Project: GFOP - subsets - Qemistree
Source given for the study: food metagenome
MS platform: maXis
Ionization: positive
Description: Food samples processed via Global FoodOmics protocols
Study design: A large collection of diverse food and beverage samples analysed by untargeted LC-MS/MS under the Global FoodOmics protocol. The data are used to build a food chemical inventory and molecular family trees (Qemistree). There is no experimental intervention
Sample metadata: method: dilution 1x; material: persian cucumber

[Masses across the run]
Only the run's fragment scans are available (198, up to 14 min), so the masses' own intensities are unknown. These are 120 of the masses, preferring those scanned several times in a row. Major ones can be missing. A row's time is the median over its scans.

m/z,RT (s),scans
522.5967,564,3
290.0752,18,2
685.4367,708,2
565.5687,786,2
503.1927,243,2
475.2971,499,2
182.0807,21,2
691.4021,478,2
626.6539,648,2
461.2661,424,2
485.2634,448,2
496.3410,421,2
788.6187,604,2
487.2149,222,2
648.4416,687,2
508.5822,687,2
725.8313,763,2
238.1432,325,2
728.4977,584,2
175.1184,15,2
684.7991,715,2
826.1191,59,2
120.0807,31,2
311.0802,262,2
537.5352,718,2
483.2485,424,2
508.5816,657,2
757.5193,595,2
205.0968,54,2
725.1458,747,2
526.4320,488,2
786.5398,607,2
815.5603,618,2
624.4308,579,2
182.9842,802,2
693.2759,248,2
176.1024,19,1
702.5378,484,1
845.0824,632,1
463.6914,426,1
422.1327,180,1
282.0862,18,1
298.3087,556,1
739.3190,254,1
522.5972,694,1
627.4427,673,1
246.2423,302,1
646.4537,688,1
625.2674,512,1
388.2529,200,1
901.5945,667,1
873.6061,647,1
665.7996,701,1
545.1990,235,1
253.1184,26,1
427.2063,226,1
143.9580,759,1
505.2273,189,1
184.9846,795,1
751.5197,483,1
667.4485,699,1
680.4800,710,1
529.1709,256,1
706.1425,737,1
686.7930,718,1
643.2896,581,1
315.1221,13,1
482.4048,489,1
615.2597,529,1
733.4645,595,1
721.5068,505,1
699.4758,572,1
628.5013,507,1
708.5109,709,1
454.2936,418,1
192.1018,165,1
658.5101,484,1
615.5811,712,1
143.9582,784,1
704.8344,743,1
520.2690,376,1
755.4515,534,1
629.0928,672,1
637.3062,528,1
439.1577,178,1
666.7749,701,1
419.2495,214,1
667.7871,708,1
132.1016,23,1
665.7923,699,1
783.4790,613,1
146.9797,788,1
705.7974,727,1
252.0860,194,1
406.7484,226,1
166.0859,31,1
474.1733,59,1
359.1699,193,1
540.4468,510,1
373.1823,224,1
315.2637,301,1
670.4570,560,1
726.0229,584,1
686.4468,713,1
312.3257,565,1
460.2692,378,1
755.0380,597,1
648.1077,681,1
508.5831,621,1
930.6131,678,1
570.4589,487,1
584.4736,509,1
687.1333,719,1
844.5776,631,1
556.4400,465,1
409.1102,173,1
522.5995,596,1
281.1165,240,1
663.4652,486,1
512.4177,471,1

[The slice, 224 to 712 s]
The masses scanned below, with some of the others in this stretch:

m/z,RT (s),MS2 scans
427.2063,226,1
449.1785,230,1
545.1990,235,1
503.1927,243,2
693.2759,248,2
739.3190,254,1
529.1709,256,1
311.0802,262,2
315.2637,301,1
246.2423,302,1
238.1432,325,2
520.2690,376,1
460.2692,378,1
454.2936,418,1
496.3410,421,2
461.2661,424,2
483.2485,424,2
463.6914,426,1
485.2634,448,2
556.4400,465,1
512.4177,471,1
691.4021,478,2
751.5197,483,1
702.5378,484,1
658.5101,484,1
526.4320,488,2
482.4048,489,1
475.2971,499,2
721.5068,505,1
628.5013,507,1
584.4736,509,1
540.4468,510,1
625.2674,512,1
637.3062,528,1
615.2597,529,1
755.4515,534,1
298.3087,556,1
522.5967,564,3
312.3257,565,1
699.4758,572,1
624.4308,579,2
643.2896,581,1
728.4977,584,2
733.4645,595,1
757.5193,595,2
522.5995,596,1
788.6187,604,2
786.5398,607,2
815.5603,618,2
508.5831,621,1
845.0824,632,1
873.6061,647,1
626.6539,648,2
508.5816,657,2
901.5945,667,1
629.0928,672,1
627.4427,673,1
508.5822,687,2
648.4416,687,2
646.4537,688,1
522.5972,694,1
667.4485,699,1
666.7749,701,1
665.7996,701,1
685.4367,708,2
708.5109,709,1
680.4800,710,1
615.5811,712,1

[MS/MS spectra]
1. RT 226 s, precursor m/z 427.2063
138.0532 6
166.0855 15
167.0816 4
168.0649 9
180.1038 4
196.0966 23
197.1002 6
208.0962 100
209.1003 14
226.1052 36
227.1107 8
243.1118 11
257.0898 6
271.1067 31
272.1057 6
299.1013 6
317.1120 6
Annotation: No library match. Formula: undetermined.

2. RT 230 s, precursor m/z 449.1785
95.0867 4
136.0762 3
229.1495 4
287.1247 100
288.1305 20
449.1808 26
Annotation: Ion C21H30NaO9+, likely [M+Na]+ of C21H30O9; structure open. A better scan would help confirm this.
Peak formulas, by exact mass: 449.1808 = precursor; 287.1247 = C15H20NaO4+

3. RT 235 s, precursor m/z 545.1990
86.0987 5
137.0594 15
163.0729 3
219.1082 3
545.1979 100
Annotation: Tentative composition C26H34NaO11+.
Peak formulas, by exact mass: 545.1979 = precursor; 163.0729 = C8H12NaO2+; 137.0594 = C8H9O2+

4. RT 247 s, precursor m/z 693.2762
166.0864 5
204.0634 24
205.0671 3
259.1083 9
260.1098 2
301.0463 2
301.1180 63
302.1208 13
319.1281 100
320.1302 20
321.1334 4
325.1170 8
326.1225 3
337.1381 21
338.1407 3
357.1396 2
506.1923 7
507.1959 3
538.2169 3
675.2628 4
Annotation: Ion C35H41N4O11+, likely [M+H]+ of C35H40N4O11; structure open. Class: Tetrapyrroles and derivatives.
Possible structures for C35H40N4O11 [M+H]+ (probability): COC(=O)C1C(=O)c2c([nH]c(Cc3[nH]c(C=O)c(C)c3CCO)c2C)C1c1[nH]c(C=C2NC(=O)C(C(O)CO)=C2CO)c(C)c1CCC(=O)O (in silico): 11%; none of these: 89%
Peak formulas, by exact mass: 337.1381 = C16H21N2O6+; 325.1170 = C18H17N2O4+; 319.1281 = C16H19N2O5+; 301.1180 = C16H17N2O4+; 259.1083 = C14H15N2O3+; 166.0864 = C9H12NO2+

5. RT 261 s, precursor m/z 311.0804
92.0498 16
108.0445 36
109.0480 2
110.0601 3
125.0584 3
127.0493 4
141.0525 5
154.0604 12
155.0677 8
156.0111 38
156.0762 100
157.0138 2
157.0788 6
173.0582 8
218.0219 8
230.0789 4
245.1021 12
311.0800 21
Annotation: [M+H]+ of C12H14N4O4S, probably Sulfadimethoxine, COc1cc(NS(=O)(=O)c2ccc(N)cc2)nc(OC)n1. Class: Benzene and substituted derivatives.
Possible structures for C12H14N4O4S [M+H]+ (probability): Sulfadimethoxine, COc1cc(NS(=O)(=O)c2ccc(N)cc2)nc(OC)n1: 79%; sulphamoprine, COc1cc(OC)nc(NS(=O)(=O)c2ccc(N)cc2)n1: 9%; Sulfadoxine, COc1ncnc(NS(=O)(=O)c2ccc(N)cc2)c1OC: 5%; none of these: 7%
Peak formulas, by exact mass: 311.0800 = precursor; 245.1021 = C12H13N4O2+ loss of H2O2S; 218.0219 = C6H8N3O4S+ (*S(=O)(=O)Nc1cc(OC)nc(OC)n1); 156.0762 = C6H10N3O2+ (*Nc1cc(OC)nc(OC)n1); 156.0111 = C6H6NO2S+ (*S(=O)(=O)c1ccc(N)cc1); 154.0604 = C6H8N3O2+ (*Nc1cc(OC)nc(OC)n1); 108.0445 = C6H6NO+; 92.0498 = C6H6N+ (*c1ccc(N)cc1)

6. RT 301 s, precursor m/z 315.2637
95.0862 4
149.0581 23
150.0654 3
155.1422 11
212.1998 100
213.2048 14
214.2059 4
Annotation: Tentatively 2-[3-(decanoylamino)propyl-dimethylazaniumyl]acetate, CCCCCCCCCC(=O)NCCC[N+](C)(C)CC(=O)[O-] (C17H34N2O3, [M+H]+).
Possible structures for C17H34N2O3 [M+H]+ (probability): 2-[3-(decanoylamino)propyl-dimethylazaniumyl]acetate, CCCCCCCCCC(=O)NCCC[N+](C)(C)CC(=O)[O-]: 52%; none of these: 48%
Peak formulas, by exact mass: 212.1998 = C13H26NO+; 155.1422 = C10H19O+; 95.0862 = C7H11+

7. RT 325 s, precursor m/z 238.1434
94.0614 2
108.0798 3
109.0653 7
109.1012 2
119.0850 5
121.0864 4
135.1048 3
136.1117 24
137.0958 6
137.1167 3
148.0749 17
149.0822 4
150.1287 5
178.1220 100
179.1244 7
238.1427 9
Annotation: Ion C13H20NO3+, likely [M+H]+ of C13H19NO3; structure open.
Peak formulas, by exact mass: 238.1427 = precursor; 178.1220 = C11H16NO+ loss of C2H4O2; 148.0749 = C9H10NO+ loss of C4H10O2; 137.0958 = C9H13O+; 136.1117 = C9H14N+; 119.0850 = C9H11+; 109.0653 = C7H9O+

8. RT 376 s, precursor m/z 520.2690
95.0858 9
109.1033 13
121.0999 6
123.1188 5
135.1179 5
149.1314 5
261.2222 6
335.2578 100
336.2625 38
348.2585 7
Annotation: Tentative composition C24H43NO9P+. Class: Glycerophospholipids.
Peak formulas, by exact mass: 335.2578 = C21H35O3+; 261.2222 = C18H29O+; 149.1314 = C11H17+; 121.0999 = C9H13+; 95.0858 = C7H11+

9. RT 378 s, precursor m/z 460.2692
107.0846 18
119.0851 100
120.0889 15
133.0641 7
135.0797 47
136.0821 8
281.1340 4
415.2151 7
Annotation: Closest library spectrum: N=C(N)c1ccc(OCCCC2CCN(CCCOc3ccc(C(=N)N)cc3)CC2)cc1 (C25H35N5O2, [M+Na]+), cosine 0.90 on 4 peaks; too weak to name it. Formula: undetermined. Low-mass fragments fit 119.0851 C9H11+, 107.0846 C8H11+.

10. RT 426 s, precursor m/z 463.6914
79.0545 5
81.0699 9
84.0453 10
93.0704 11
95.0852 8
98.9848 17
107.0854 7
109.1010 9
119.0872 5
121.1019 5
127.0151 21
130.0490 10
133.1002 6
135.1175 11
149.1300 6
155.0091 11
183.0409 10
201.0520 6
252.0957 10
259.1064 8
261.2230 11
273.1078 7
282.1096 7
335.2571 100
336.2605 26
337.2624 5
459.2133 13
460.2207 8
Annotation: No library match. Formula: undetermined. Low-mass fragments fit 135.1175 C10H15+, 133.1002 C10H13+, 130.0490 C5H8NO3+, 109.1010 C8H13+, 107.0854 C8H11+, 95.0852 C7H11+, 93.0704 C7H9+, 81.0699 C6H9+.

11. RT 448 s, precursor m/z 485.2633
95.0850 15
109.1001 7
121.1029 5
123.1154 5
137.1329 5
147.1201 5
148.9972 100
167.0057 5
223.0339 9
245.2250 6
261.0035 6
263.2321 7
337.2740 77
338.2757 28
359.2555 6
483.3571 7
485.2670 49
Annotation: Tentatively CCCCCC=CCC=CCCCCCCCC(=O)OCC(O)COP(=O)(O)OCC or a related isomer (C23H43O7P, [M+Na]+). Class: Glycerophospholipids.
Possible structures for C23H43O7P [M+Na]+ (probability): CCCCCC=CCC=CCCCCCCCC(=O)OCC(O)COP(=O)(O)OCC: 35%; CCCCCC=CCC=CCCCCCCCC(=O)OCC(O)COP(=O)(OC)OC (in silico): 7%; none of these: 58%
Peak formulas, by exact mass: 485.2670 = precursor; 359.2555 = C21H36NaO3+; 337.2740 = C21H37O3+; 223.0339 = C5H13NaO6P+; 148.9972 = C2H7NaO4P+; 137.1329 = C10H17+; 109.1001 = C8H13+; 95.0850 = C7H11+

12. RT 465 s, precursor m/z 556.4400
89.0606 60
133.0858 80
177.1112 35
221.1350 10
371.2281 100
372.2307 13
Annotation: [M+NH4]+ of C28H58O9; probably Octaethylene glycol monododecyl ether, CCCCCCCCCCCCOCCOCCOCCOCCOCCOCCOCCOCCO or a near isomer. Class: Organooxygen compounds.
Peak formulas, by exact mass: 371.2281 = C16H35O9+; 177.1112 = C8H17O4+; 133.0858 = C6H13O3+

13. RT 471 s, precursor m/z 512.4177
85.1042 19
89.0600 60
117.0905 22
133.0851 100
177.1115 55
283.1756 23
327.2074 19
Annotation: Tentatively Dodecylheptaglycol, CCCCCCCCCCCCOCCOCCOCCOCCOCCOCCOCCO or a related isomer (C26H54O8, [M+NH4]+). Class: Organooxygen compounds.
Peak formulas, by exact mass: 283.1756 = C12H27O7+; 177.1115 = C8H17O4+; 133.0851 = C6H13O3+; 117.0905 = C6H13O2+; 89.0600 = C4H9O2+

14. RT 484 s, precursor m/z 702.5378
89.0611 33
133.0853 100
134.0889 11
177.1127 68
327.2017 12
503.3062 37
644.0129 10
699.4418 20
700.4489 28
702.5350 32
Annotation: Tentative composition C35H76NO12+.
Possible structures for C35H72O12 [M+NH4]+ (probability): CCCCCCCCCCCCCOCCOCCOCCOCCOCCOCCOCCOCCOCCOCCOCCO: 26%; CCCCCCCCCCCC(C)OCCOCCOCCOCCOCCOCCOCCOCCOCCOCCOCCO (in silico): 4%; none of these: 70%
Peak formulas, by exact mass: 702.5350 = precursor; 503.3062 = C22H47O12+; 327.2017 = C14H31O8+; 177.1127 = C8H17O4+; 133.0853 = C6H13O3+

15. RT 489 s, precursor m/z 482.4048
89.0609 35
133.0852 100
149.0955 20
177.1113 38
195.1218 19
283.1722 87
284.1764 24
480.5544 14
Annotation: Ion C25H56NO7+, likely [M+NH4]+ of C25H52O7; structure open. Class: Organooxygen compounds.
Possible structures for C25H52O7 [M+NH4]+ (probability): CCCCCCCCCCCCCOCCOCCOCCOCCOCCOCCO: 24%; CCCCCCCCCCCC(C)OCCOCCOCCOCCOCCOCCO (in silico): 8%; none of these: 68%
Peak formulas, by exact mass: 195.1218 = C8H19O5+; 149.0955 = C10H13O+

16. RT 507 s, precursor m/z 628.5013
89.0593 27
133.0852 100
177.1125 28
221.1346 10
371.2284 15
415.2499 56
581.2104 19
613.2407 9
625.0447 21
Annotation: Ion C32H70NO10+, likely [M+NH4]+ of C32H66O10; structure open.
Possible structures for C32H66O10 [M+NH4]+ (probability): CCCCCCCCCCCCCCOCCOCCOCCOCCOCCOCCOCCOCCOCCO: 28%; CCCCCCCCCCCCC(C)OCCOCCOCCOCCOCCOCCOCCOCCOCCO (in silico): 7%; none of these: 65%
Peak formulas, by exact mass: 371.2284 = C16H35O9+; 177.1125 = C8H17O4+; 133.0852 = C6H13O3+; 89.0593 = C4H9O2+

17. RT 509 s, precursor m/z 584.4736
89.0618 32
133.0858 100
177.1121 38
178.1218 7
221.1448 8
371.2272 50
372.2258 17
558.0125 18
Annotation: Tentatively CCCCCCCCCCCCCCOCCOCCOCCOCCOCCOCCOCCOCCO or a related isomer (C30H62O9, [M+NH4]+). Class: Organooxygen compounds.
Peak formulas, by exact mass: 371.2272 = C16H35O9+; 178.1218 = C11H16NO+; 177.1121 = C8H17O4+; 133.0858 = C6H13O3+

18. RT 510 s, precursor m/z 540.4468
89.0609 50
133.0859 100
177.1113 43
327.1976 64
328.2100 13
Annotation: Ion C28H62NO8+, likely [M+NH4]+ of C28H58O8; structure open. Class: Organooxygen compounds. A better scan would help confirm this.
Possible structures for C28H58O8 [M+NH4]+ (probability): CCCCCCCCCCCCCCOCCOCCOCCOCCOCCOCCOCCO: 36%; none of these: 64%

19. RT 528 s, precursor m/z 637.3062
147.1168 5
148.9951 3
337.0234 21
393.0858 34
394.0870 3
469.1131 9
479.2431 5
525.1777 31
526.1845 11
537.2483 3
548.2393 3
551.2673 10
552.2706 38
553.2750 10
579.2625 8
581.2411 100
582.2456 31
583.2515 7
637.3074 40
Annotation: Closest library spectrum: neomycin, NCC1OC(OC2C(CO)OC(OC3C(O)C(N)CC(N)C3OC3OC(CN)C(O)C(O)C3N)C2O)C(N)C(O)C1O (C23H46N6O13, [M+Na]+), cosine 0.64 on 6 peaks; too weak to name it. Formula: undetermined. Losses from the precursor: C4H8 to 581.2411. Low-mass fragments fit 147.1168 C11H15+.

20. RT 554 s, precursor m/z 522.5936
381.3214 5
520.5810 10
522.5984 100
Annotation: Tentative composition C36H76N+.

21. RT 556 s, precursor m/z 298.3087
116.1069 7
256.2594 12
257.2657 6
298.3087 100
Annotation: Tentative composition C19H40NO+.

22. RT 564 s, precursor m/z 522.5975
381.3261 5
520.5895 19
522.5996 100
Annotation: Tentative composition C36H76N+. A better scan would help confirm this.

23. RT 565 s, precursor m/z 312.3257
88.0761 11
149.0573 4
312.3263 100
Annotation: Ion C20H42NO+, likely [M+H]+ of C20H41NO; structure open. A better scan would help confirm this.
Peak formulas, by exact mass: 312.3263 = precursor; 88.0761 = C4H10NO+

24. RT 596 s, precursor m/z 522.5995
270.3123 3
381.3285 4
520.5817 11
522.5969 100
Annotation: Ion formula C36H76N+; adduct and structure open.

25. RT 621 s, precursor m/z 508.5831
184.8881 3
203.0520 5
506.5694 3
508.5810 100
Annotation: Tentative composition C35H74N+. A better scan would help confirm this.

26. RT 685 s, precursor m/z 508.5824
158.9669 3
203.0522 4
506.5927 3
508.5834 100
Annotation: Tentative composition C35H74N+.

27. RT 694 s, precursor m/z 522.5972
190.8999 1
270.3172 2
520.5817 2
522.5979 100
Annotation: Ion formula C36H76N+; adduct and structure open. A better scan would help confirm this.

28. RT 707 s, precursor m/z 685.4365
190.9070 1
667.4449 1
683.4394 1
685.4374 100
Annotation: Tentative composition C42H63NaO4P+. Another ion of the same compound would help confirm this.

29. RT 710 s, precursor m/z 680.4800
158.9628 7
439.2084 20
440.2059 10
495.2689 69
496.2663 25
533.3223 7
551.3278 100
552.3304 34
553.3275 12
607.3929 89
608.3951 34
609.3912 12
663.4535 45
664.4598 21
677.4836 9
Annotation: [M+NH4]+ of C42H63O4P, probably Tris(2,4-di-tert-butylphenyl)phosphate, CC(C)(C)c1ccc(OP(=O)(Oc2ccc(C(C)(C)C)cc2C(C)(C)C)Oc2ccc(C(C)(C)C)cc2C(C)(C)C)c(C(C)(C)C)c1. Class: Organic phosphoric acids and derivatives.
Possible structures for C42H63O4P [M+NH4]+ (probability): Tris(2,4-di-tert-butylphenyl)phosphate, CC(C)(C)c1ccc(OP(=O)(Oc2ccc(C(C)(C)C)cc2C(C)(C)C)Oc2ccc(C(C)(C)C)cc2C(C)(C)C)c(C(C)(C)C)c1: 80%; none of these: 20%
Peak formulas, by exact mass: 663.4535 = C42H64O4P+ loss of NH3; 609.3912 = C37H56NO4P+•; 607.3929 = C38H56O4P+ loss of C4H11N; 553.3275 = C33H48NO4P+•; 551.3278 = C34H48O4P+

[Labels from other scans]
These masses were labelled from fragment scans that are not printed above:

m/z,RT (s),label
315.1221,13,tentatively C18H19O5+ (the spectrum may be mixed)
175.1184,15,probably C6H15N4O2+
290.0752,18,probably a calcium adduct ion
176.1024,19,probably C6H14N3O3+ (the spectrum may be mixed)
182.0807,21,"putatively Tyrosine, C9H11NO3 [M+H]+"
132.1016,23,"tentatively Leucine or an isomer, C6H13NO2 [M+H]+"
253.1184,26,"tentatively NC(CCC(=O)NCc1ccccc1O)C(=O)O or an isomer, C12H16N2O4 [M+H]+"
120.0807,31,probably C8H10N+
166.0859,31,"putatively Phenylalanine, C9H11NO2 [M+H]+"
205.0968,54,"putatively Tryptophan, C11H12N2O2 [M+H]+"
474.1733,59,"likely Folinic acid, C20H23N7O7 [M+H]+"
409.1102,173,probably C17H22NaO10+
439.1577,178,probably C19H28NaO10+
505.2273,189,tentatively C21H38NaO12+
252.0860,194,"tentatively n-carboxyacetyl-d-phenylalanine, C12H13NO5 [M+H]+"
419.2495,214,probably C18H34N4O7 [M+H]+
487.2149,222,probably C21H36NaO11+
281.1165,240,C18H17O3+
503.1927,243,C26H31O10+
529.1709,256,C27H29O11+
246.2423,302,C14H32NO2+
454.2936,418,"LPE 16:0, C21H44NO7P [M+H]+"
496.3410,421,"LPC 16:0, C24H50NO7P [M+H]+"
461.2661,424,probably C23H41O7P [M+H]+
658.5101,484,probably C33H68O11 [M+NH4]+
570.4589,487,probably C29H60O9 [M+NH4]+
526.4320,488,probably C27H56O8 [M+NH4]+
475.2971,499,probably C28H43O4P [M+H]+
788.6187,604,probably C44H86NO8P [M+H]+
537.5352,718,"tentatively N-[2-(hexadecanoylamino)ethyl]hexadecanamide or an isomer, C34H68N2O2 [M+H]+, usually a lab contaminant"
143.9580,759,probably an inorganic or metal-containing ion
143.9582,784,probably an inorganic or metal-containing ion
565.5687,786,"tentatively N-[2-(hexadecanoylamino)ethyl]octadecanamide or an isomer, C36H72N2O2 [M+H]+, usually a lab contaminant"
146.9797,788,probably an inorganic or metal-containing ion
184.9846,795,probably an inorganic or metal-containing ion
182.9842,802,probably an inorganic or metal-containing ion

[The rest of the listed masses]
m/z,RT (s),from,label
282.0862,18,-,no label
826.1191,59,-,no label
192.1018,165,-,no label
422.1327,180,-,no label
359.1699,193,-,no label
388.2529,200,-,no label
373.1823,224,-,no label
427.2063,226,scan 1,no label
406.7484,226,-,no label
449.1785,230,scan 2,probably C21H30O9 [M+Na]+
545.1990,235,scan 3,tentatively C26H34NaO11+
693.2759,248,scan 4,probably C35H40N4O11 [M+H]+
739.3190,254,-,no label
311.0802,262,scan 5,"likely Sulfadimethoxine, C12H14N4O4S [M+H]+, often an added standard"
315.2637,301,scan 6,"tentatively 2-[3-(decanoylamino)propyl-dimethylazaniumyl]acetate, C17H34N2O3 [M+H]+, usually a lab contaminant"
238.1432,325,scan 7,probably C13H19NO3 [M+H]+
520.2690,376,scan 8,tentatively C24H43NO9P+
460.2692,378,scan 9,no label
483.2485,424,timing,probably [M+Na]+ of the molecule that gives 461.2661 (C23H41O7P)
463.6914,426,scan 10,no label
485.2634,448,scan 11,"tentatively CCCCCC=CCC=CCCCCCCCC(=O)OCC(O)COP(=O)(O)OCC or an isomer, C23H43O7P [M+Na]+"
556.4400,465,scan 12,"likely Octaethylene glycol monododecyl ether or an isomer, C28H58O9 [M+NH4]+, usually a lab contaminant"
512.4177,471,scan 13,"tentatively Dodecylheptaglycol or an isomer, C26H54O8 [M+NH4]+, usually a lab contaminant"
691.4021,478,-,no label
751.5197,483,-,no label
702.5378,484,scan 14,tentatively C35H76NO12+
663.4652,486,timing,probably [M+Na]+ of the molecule that gives 658.5101 (C33H68O11)
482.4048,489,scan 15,probably C25H52O7 [M+NH4]+
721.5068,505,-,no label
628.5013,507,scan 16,probably C32H66O10 [M+NH4]+
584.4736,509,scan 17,"tentatively CCCCCCCCCCCCCCOCCOCCOCCOCCOCCOCCOCCOCCO or an isomer, C30H62O9 [M+NH4]+, usually a lab contaminant"
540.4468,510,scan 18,probably C28H58O8 [M+NH4]+
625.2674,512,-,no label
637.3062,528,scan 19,no label
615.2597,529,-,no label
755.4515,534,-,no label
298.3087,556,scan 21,tentatively C19H40NO+
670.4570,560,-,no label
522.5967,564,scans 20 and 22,tentatively C36H76N+
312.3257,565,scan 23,probably C20H41NO [M+H]+
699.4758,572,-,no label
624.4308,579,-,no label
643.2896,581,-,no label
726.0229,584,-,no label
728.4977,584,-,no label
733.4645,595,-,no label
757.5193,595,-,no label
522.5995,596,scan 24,probably C36H76N+
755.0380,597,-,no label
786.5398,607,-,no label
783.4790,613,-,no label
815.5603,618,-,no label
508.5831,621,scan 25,tentatively C35H74N+
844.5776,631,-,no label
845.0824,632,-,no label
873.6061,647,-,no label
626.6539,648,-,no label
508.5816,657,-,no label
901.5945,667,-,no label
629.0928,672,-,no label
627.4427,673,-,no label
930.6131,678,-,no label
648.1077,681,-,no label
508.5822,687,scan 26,tentatively C35H74N+
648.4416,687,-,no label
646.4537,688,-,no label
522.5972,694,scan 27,probably C36H76N+
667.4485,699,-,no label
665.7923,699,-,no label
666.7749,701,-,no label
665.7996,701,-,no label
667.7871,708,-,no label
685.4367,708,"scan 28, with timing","probably [M+Na]+ of the molecule that gives 680.4800 (likely Tris(2,4-di-tert-butylphenyl)phosphate), usually a lab contaminant"
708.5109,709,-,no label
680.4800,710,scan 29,"likely Tris(2,4-di-tert-butylphenyl)phosphate, C42H63O4P [M+NH4]+, usually a lab contaminant"
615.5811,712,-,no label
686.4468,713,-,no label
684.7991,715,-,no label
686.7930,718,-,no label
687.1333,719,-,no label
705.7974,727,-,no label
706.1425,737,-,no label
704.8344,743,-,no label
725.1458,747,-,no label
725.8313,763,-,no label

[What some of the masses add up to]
- At 424 s, 2 masses probably come from one molecule, C23H41O7P: 461.2661 [M+H]+ and 483.2485 [M+Na]+.
- At 484 s, 2 masses probably come from one molecule, C33H68O11: 658.5101 [M+NH4]+ and 663.4652 [M+Na]+.
- At 710 s, 2 masses probably come from one molecule, likely Tris(2,4-di-tert-butylphenyl)phosphate (C42H63O4P), usually a lab contaminant: 680.4800 [M+NH4]+ and 685.4367 [M+Na]+.